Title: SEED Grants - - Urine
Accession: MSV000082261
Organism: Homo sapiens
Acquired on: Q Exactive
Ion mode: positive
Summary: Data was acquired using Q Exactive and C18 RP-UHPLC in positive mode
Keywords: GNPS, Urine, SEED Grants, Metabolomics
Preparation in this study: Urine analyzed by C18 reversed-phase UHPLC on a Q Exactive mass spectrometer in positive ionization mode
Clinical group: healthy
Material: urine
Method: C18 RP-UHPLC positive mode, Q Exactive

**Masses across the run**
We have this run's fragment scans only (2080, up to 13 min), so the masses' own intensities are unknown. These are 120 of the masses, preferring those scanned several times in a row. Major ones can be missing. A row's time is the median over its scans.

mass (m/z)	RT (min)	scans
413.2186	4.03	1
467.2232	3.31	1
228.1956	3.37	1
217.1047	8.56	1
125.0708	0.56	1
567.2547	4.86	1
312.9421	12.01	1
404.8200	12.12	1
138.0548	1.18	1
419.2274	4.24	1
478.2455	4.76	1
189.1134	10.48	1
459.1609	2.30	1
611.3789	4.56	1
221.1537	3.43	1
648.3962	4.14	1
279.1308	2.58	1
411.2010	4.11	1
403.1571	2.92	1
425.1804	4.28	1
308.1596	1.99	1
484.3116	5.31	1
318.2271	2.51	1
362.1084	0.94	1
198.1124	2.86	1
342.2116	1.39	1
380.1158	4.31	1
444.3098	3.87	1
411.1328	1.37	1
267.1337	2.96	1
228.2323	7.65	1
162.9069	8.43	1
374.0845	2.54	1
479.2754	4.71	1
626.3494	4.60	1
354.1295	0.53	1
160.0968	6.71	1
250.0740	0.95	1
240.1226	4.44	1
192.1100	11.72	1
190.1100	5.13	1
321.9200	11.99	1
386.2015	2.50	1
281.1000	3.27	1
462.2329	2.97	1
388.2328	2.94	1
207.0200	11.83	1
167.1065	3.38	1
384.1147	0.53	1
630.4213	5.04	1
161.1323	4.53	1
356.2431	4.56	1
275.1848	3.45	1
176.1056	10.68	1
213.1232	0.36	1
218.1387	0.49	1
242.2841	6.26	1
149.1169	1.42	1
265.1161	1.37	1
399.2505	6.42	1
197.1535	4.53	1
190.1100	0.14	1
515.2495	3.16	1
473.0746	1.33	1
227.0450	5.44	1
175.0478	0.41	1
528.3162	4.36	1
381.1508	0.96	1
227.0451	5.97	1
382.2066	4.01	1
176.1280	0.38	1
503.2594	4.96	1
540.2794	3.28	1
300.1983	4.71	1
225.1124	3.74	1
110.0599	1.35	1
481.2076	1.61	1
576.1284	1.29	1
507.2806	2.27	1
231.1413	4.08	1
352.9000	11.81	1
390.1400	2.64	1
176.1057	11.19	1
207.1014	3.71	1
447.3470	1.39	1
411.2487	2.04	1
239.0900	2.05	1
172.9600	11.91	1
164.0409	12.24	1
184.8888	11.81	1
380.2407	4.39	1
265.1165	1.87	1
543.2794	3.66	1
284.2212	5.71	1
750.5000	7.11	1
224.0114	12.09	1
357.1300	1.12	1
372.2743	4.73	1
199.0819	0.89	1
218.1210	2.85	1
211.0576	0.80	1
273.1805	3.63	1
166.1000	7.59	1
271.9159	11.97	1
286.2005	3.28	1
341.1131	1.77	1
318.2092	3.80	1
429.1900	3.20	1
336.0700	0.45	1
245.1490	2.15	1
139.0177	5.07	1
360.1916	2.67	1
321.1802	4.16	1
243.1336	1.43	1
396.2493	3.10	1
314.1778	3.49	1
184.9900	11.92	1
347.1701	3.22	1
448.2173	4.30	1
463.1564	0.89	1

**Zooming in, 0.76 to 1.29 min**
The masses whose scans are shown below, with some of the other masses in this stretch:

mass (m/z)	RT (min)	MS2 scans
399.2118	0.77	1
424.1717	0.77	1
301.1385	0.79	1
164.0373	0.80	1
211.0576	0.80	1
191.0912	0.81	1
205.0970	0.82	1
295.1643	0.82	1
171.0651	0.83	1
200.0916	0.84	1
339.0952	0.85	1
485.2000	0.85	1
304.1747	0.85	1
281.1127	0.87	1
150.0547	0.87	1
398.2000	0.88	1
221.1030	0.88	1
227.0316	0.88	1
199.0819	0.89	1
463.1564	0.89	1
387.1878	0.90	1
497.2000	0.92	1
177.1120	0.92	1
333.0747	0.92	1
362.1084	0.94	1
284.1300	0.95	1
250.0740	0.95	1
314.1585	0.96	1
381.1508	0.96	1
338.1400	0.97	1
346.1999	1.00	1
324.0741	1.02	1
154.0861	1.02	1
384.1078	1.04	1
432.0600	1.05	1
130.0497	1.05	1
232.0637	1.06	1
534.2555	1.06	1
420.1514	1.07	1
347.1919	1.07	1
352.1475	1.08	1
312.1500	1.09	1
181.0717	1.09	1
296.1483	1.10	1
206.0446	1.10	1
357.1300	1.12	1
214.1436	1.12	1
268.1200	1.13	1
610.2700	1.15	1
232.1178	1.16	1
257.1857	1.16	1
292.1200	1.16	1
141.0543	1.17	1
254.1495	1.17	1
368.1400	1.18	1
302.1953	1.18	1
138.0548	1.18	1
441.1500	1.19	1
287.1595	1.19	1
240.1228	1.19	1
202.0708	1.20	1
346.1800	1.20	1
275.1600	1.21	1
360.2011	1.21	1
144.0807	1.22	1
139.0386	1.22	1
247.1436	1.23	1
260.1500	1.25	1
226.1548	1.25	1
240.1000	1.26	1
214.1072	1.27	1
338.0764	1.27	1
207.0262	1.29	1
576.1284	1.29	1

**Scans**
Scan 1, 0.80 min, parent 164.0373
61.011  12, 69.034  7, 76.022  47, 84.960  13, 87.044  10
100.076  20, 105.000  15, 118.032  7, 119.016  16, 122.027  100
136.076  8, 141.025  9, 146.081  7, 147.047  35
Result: Ion C5H10NO3S+, likely [M+H]+ of C5H9NO3S; structure open.
Fragment ions:
61.011 = C2H5S+
69.034 = C4H5O+
76.022 = C2H6NS+
87.044 = C4H7O2+
100.076 = C5H10NO+
105.000 = C3H5O2S+
118.032 = C4H8NOS+
119.016 = C4H7O2S+
122.027 = C3H8NO2S+
Chance of each structure for C5H9NO3S [M+H]+:
N-acetyl-l-cysteine, CC(=O)NC(CS)C(=O)O (27%)
S-Acetyl-Cysteine, CC(=O)SCC(N)C(=O)O (7%)
not listed (66%)

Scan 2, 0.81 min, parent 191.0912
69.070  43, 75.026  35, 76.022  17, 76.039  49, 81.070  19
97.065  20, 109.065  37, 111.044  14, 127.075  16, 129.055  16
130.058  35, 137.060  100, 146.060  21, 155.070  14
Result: Ion C8H15O5+, likely [M+H]+ of C8H14O5; structure open.
Fragment ions:
69.070 = C5H9+
81.070 = C6H9+
97.065 = C6H9O+
109.065 = C7H9O+
111.044 = C6H7O2+
127.075 = C7H11O2+
129.055 = C6H9O3+
137.060 = C8H9O2+
155.070 = C8H11O3+

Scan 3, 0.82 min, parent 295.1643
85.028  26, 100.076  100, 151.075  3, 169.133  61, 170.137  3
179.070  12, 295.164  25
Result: C15H23N2O4+ fits the precursor's mass; [M+H]+ of C15H22N2O4. Structure not assigned.
Fragment ions:
85.028 = C4H5O2+
100.076 = C5H10NO+
169.133 = C9H17N2O+
179.070 = C10H11O3+
295.164 = C15H23N2O4+ precursor

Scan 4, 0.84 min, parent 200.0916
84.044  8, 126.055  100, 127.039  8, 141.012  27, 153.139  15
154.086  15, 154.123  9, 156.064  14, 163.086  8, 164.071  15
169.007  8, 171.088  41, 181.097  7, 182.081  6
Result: Ion formula C9H14NO4+; adduct and structure open.
Fragment ions:
84.044 = C4H6NO+
126.055 = C6H8NO2+
127.039 = C6H7O3+
154.086 = C8H12NO2+
164.071 = C9H10NO2+
182.081 = C9H12NO3+

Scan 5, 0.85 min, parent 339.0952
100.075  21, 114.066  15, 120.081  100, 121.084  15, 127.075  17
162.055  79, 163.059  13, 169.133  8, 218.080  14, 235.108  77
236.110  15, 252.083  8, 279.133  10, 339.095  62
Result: Tentative composition C13H20KN2O6+. Another ion of the same compound would help confirm this.
Fragment ions:
100.075 = C5H10NO+
120.081 = C8H10N+
127.075 = C7H11O2+
162.055 = C9H8NO2+
169.133 = C9H17N2O+
235.108 = C12H15N2O3+
339.095 = C13H20KN2O6+ precursor

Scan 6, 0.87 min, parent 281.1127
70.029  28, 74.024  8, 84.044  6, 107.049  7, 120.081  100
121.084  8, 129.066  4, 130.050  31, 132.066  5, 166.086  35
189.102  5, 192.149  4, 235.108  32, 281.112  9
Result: Ion formula C13H17N2O5+; adduct and structure open.
Fragment ions:
70.029 = C3H4NO+
74.024 = C2H4NO2+
84.044 = C4H6NO+
107.049 = C7H7O+
120.081 = C8H10N+
129.066 = C5H9N2O2+
130.050 = C5H8NO3+
132.066 = C5H10NO3+
166.086 = C9H12NO2+
189.102 = C11H13N2O+
235.108 = C12H15N2O3+
281.112 = C13H17N2O5+ precursor

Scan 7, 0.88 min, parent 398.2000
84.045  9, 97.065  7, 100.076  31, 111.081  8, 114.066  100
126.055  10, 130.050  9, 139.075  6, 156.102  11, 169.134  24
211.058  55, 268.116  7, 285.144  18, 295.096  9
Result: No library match. No confident formula. By mass alone: 169.134 C9H17N2O+, 156.102 C8H14NO2+, 130.050 C5H8NO3+, 126.055 C6H8NO2+, 114.066 C4H8N3O+, 111.081 C7H11O+, 100.076 C5H10NO+, 97.065 C6H9O+, 84.045 C4H6NO+.

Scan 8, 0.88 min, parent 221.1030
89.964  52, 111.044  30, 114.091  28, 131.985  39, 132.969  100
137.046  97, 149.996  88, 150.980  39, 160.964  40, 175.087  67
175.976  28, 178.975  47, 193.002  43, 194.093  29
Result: Tentative composition C10H13N4O2+. This spectrum alone may not be enough to confirm it. Some main peaks are unassigned, so the spectrum may be mixed.

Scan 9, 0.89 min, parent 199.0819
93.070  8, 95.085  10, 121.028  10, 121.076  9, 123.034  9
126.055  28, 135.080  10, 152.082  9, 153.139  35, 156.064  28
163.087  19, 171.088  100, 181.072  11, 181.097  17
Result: Ion C7H11N4O3+, likely [M+H]+ of C7H10N4O3; structure open.
Fragment ions:
126.055 = C6H8NO2+
156.064 = C5H8N4O2+•
171.088 = C6H11N4O2+
181.072 = C7H9N4O2+

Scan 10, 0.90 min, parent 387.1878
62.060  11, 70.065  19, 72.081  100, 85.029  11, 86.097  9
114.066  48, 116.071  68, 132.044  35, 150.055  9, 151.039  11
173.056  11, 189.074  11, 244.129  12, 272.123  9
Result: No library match. No confident formula. By mass alone: 173.056 C6H9N2O4+, 116.071 C5H10NO2+, 114.066 C4H8N3O+, 86.097 C5H12N+, 85.029 C4H5O2+, 72.081 C4H10N+, 70.065 C4H8N+, 62.060 C2H8NO+.

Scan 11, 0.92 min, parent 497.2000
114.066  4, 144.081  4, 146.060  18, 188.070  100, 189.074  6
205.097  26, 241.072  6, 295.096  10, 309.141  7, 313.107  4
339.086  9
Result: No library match. Tentative formulas, best first: C23H30N4NaO7+ 0.08.

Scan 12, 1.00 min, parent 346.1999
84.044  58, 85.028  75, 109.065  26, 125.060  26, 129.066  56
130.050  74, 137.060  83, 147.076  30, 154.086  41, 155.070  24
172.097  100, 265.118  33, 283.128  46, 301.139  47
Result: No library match. Tentative formulas, best first: C20H28NO4+ 0.12. By mass alone: 172.097 C8H14NO3+, 154.086 C8H12NO2+, 130.050 C5H8NO3+, 129.066 C5H9N2O2+, 125.060 C7H9O2+, 109.065 C7H9O+, 85.028 C4H5O2+, 84.044 C4H6NO+.

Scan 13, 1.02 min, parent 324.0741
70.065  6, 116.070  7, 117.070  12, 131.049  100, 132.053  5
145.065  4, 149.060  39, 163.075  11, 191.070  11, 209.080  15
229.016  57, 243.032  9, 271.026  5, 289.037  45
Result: Ion C11H18NO8S+, likely [M+NH4]+ of C11H14O8S; structure open.
Fragment ions:
117.070 = C9H9+
131.049 = C9H7O+
145.065 = C10H9O+
149.060 = C9H9O2+
163.075 = C10H11O2+
229.016 = C9H9O5S+
243.032 = C10H11O5S+
271.026 = C11H11O6S+
289.037 = C11H13O7S+
Chance of each structure for C11H14O8S [M+NH4]+:
4-hydroxy-5-(4-hydroxy-3-sulfooxyphenyl)pentanoic acid, O=C(O)CCC(O)Cc1ccc(O)c(OS(=O)(=O)O)c1 (25%)
4-Hydroxy-5-(3',4'-dihydroxyphenyl)-valeric acid 4'-sulfate, O=C(O)CCC(O)Cc1ccc(OS(=O)(=O)O)c(O)c1 (7%)
4-hydroxy-5-(dihydroxyphenyl)-valeric acid-O-sulphate, O=C(CCC(O)Cc1ccc(O)c(O)c1)OS(=O)(=O)O (3%)
not listed (65%)

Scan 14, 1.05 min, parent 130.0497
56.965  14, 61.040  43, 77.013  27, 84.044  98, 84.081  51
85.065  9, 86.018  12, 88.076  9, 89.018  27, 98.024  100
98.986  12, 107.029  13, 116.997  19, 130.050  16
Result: Ion C5H8NO3+, likely [M+H]+ of C5H7NO3; structure open.

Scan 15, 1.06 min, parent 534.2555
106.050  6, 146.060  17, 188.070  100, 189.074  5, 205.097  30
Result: Ion formula C25H36N5O8+; adduct and structure open.
Fragment ions:
106.050 = C3H8NO3+
146.060 = C9H8NO+
188.070 = C11H10NO2+
205.097 = C11H13N2O2+

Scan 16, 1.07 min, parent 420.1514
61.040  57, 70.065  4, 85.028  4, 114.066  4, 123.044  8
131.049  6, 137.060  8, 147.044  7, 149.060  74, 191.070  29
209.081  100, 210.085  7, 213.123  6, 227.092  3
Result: Ion C17H26NO11+, likely [M+NH4]+ of C17H22O11; structure open.
Fragment ions:
123.044 = C7H7O2+
131.049 = C9H7O+
137.060 = C8H9O2+
147.044 = C9H7O2+
149.060 = C9H9O2+
191.070 = C11H11O3+
209.081 = C11H13O4+
Chance of each structure for C17H22O11 [M+NH4]+:
O=C(CCC(O)Cc1ccc(O)c(O)c1)OC1OC(C(=O)O)C(O)C(O)C1O (18%)
O=C(CCC(O)Cc1cc(O)cc(O)c1)OC1OC(C(=O)O)C(O)C(O)C1O (4%)
not listed (78%)

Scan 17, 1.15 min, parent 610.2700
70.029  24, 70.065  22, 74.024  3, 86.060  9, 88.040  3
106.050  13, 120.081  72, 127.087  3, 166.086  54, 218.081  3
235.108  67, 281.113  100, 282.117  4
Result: Ion formula C27H40N5O11+; adduct and structure open.
Fragment ions:
70.029 = C3H4NO+
70.065 = C4H8N+
86.060 = C4H8NO+
106.050 = C3H8NO3+
120.081 = C8H10N+
166.086 = C9H12NO2+
235.108 = C12H15N2O3+
281.113 = C13H17N2O5+

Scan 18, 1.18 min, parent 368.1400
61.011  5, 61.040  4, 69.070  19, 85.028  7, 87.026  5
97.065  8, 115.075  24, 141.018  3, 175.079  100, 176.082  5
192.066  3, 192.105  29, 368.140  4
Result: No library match. Tentative formulas, best first: C18H23N3NaO2S+ 0.18. By mass alone: 115.075 C6H11O2+, 97.065 C6H9O+, 85.028 C4H5O2+, 69.070 C5H9+.

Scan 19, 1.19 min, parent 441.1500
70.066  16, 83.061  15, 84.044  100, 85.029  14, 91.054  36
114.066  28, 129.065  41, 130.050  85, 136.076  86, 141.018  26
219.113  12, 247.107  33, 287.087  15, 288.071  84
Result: Ion C19H25N2O10+, likely [M+H]+ of C19H24N2O10; structure open.
Fragment ions:
70.066 = C4H8N+
83.061 = C4H7N2+
84.044 = C4H6NO+
85.029 = C4H5O2+
91.054 = C7H7+
129.065 = C5H9N2O2+
130.050 = C5H8NO3+
136.076 = C8H10NO+
141.018 = C6H5O4+
219.113 = C12H15N2O2+
247.107 = C13H15N2O3+
287.087 = C11H15N2O7+
288.071 = C11H14NO8+
Chance of each structure for C19H24N2O10 [M+H]+:
NC(=O)CCC(NC(=O)Cc1ccccc1)C(=O)OC1OC(C(=O)O)C(O)C(O)C1O (in silico) (10%)
not listed (90%)

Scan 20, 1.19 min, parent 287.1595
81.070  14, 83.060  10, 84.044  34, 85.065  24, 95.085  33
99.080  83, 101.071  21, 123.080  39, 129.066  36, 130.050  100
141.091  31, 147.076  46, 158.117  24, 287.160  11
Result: Ion C13H23N2O5+, likely [M+H]+ of C13H22N2O5; structure open.
Fragment ions:
81.070 = C6H9+
83.060 = C4H7N2+
84.044 = C4H6NO+
85.065 = C5H9O+
95.085 = C7H11+
99.080 = C6H11O+
101.071 = C4H9N2O+
123.080 = C8H11O+
129.066 = C5H9N2O2+
130.050 = C5H8NO3+
141.091 = C8H13O2+
147.076 = C5H11N2O3+
158.117 = C8H16NO2+
287.160 = C13H23N2O5+ precursor

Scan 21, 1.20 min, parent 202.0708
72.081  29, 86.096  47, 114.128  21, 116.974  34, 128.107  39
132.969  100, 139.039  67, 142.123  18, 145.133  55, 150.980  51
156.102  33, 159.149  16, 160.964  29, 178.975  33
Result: Tentative composition C8H12NO5+. Another ion of the same compound would help confirm this. Some main peaks are unassigned, so the spectrum may be mixed.

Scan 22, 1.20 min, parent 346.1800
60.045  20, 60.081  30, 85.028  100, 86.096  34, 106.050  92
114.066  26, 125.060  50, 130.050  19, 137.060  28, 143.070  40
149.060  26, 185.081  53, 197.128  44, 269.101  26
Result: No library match. No confident formula. By mass alone: 143.070 C7H11O3+, 130.050 C5H8NO3+, 125.060 C7H9O2+, 114.066 C4H8N3O+, 106.050 C3H8NO3+, 86.096 C5H12N+, 85.028 C4H5O2+, 60.081 C3H10N+, 60.045 C2H6NO+.

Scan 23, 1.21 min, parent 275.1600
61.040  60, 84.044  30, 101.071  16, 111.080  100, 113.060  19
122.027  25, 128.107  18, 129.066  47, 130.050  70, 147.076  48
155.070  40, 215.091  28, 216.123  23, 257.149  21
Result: Ion C12H23N2O5+, likely [M+H]+ of C12H22N2O5; structure open.
Fragment ions:
84.044 = C4H6NO+
101.071 = C4H9N2O+
111.080 = C7H11O+
113.060 = C6H9O2+
128.107 = C7H14NO+
129.066 = C5H9N2O2+
130.050 = C5H8NO3+
147.076 = C5H11N2O3+
155.070 = C8H11O3+
215.091 = C10H15O5+
216.123 = C10H18NO4+
257.149 = C12H21N2O4+
Chance of each structure for C12H22N2O5 [M+H]+:
N(2)-(3-hydroxy-3-methylhexanoyl)-glutamine, CCCC(C)(O)CC(=O)NC(CCC(N)=O)C(=O)O (6%)
5-amino-2-(3-hydroxyheptanoylamino)-5-oxopentanoic acid, CCCCC(O)CC(=O)NC(CCC(N)=O)C(=O)O (in silico) (4%)
not listed (90%)

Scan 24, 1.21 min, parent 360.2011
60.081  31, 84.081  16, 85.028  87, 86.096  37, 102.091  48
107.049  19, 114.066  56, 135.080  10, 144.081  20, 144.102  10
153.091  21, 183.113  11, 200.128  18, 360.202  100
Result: Ion C17H30NO7+, likely [M+H]+ of C17H29NO7; structure open. Class: Fatty Acyls.
Fragment ions:
60.081 = C3H10N+
84.081 = C5H10N+
85.028 = C4H5O2+
86.096 = C5H12N+
102.091 = C5H12NO+
107.049 = C7H7O+
135.080 = C9H11O+
144.081 = C10H10N+
144.102 = C7H14NO2+
153.091 = C9H13O2+
200.128 = C10H18NO3+
360.202 = C17H30NO7+ precursor

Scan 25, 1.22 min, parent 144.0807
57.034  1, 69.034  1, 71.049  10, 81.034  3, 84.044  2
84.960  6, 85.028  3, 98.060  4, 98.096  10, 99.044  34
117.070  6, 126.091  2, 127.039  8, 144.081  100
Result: Tentative composition C10H10N+. This scan alone may not settle the call.

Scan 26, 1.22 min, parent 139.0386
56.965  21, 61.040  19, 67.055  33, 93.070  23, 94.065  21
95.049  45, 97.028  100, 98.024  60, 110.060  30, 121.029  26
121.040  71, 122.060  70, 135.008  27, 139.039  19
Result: Ion C7H7O3+, likely [M+H]+ of C7H6O3; structure open. Some main peaks are unassigned, so the spectrum may be mixed.

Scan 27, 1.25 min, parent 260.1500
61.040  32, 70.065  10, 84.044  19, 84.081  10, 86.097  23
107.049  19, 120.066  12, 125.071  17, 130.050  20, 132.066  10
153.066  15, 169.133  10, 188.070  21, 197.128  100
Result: Tentative composition C12H22NO5+. This scan alone may not settle the call. Some main peaks are unassigned, so the spectrum may be mixed.

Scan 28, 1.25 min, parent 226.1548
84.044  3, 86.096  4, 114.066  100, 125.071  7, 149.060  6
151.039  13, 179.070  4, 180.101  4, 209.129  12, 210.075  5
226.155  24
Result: Ion C11H20N3O2+, likely [M+H]+ of C11H19N3O2; structure open.
Fragment ions:
86.096 = C5H12N+
114.066 = C4H8N3O+
125.071 = C6H9N2O+
209.129 = C11H17N2O2+
226.155 = C11H20N3O2+ precursor

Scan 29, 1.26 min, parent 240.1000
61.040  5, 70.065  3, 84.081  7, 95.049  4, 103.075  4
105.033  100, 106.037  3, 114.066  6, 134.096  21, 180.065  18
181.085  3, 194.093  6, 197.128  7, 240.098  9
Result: Tentative composition C10H14N3O4+.
Fragment ions:
84.081 = C5H10N+
105.033 = C7H5O+
114.066 = C4H8N3O+
134.096 = C9H12N+
180.065 = C9H10NO3+
194.093 = C9H12N3O2+
240.098 = C10H14N3O4+ precursor

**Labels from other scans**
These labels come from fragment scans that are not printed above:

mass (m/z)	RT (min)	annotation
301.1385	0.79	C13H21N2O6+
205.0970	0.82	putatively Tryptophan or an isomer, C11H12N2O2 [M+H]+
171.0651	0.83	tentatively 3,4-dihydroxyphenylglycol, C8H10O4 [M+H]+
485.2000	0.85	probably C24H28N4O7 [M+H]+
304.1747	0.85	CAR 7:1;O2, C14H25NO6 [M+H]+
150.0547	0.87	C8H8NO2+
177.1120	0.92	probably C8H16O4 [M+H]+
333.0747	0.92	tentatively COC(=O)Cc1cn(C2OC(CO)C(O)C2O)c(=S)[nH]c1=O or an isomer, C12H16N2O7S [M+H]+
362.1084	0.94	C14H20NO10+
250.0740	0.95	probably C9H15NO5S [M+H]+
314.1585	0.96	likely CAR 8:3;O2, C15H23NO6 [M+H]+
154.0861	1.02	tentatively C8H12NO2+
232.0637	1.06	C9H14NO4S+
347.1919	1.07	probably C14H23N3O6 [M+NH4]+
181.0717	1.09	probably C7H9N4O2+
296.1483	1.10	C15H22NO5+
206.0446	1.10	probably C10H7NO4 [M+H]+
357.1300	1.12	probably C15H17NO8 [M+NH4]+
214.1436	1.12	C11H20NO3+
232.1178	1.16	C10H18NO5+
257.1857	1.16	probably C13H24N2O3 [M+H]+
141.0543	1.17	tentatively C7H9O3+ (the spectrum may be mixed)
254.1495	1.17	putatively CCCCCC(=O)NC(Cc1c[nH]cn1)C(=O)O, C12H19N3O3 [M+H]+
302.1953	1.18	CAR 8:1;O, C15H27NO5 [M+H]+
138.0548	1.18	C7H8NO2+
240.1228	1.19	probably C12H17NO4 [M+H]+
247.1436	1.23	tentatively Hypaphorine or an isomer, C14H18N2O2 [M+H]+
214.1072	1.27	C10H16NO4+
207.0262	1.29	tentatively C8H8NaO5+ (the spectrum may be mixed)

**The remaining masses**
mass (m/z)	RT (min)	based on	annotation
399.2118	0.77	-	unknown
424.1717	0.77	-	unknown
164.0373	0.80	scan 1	probably C5H9NO3S [M+H]+
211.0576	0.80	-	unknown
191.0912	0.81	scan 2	probably C8H14O5 [M+H]+
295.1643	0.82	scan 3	probably C15H22N2O4 [M+H]+
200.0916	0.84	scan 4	C9H14NO4+
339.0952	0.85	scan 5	tentatively C13H20KN2O6+
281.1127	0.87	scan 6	C13H17N2O5+
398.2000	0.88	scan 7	unknown
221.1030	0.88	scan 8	tentatively C10H13N4O2+ (the spectrum may be mixed)
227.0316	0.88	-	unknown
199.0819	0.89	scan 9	probably C7H10N4O3 [M+H]+
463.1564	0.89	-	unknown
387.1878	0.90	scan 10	unknown
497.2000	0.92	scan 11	unknown
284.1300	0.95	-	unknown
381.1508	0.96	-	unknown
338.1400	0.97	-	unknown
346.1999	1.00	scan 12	unknown
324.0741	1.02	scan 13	probably C11H14O8S [M+NH4]+
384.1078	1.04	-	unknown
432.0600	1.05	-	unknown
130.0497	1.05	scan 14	probably C5H7NO3 [M+H]+
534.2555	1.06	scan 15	C25H36N5O8+
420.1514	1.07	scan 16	probably C17H22O11 [M+NH4]+
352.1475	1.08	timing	probably [M+Na]+ of the molecule that gives 347.1919 (C14H23N3O6)
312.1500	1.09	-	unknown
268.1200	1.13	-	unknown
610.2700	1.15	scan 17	C27H40N5O11+
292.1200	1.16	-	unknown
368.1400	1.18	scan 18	unknown
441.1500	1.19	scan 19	probably C19H24N2O10 [M+H]+
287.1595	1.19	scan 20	probably C13H22N2O5 [M+H]+
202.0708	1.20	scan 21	tentatively C8H12NO5+ (the spectrum may be mixed)
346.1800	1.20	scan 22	unknown
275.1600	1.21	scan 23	probably C12H22N2O5 [M+H]+
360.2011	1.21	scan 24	probably C17H29NO7 [M+H]+
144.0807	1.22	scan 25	tentatively C10H10N+
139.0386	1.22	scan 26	probably C7H6O3 [M+H]+ (the spectrum may be mixed)
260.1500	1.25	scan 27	tentatively C12H22NO5+ (the spectrum may be mixed)
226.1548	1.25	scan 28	probably C11H19N3O2 [M+H]+
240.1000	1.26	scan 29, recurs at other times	tentatively C10H14N3O4+ (perhaps background, or a peak's tail)
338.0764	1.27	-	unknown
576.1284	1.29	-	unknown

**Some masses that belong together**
- At 1.07 min, 2 masses probably come from one molecule, C14H23N3O6: 347.1919 [M+NH4]+ and 352.1475 [M+Na]+.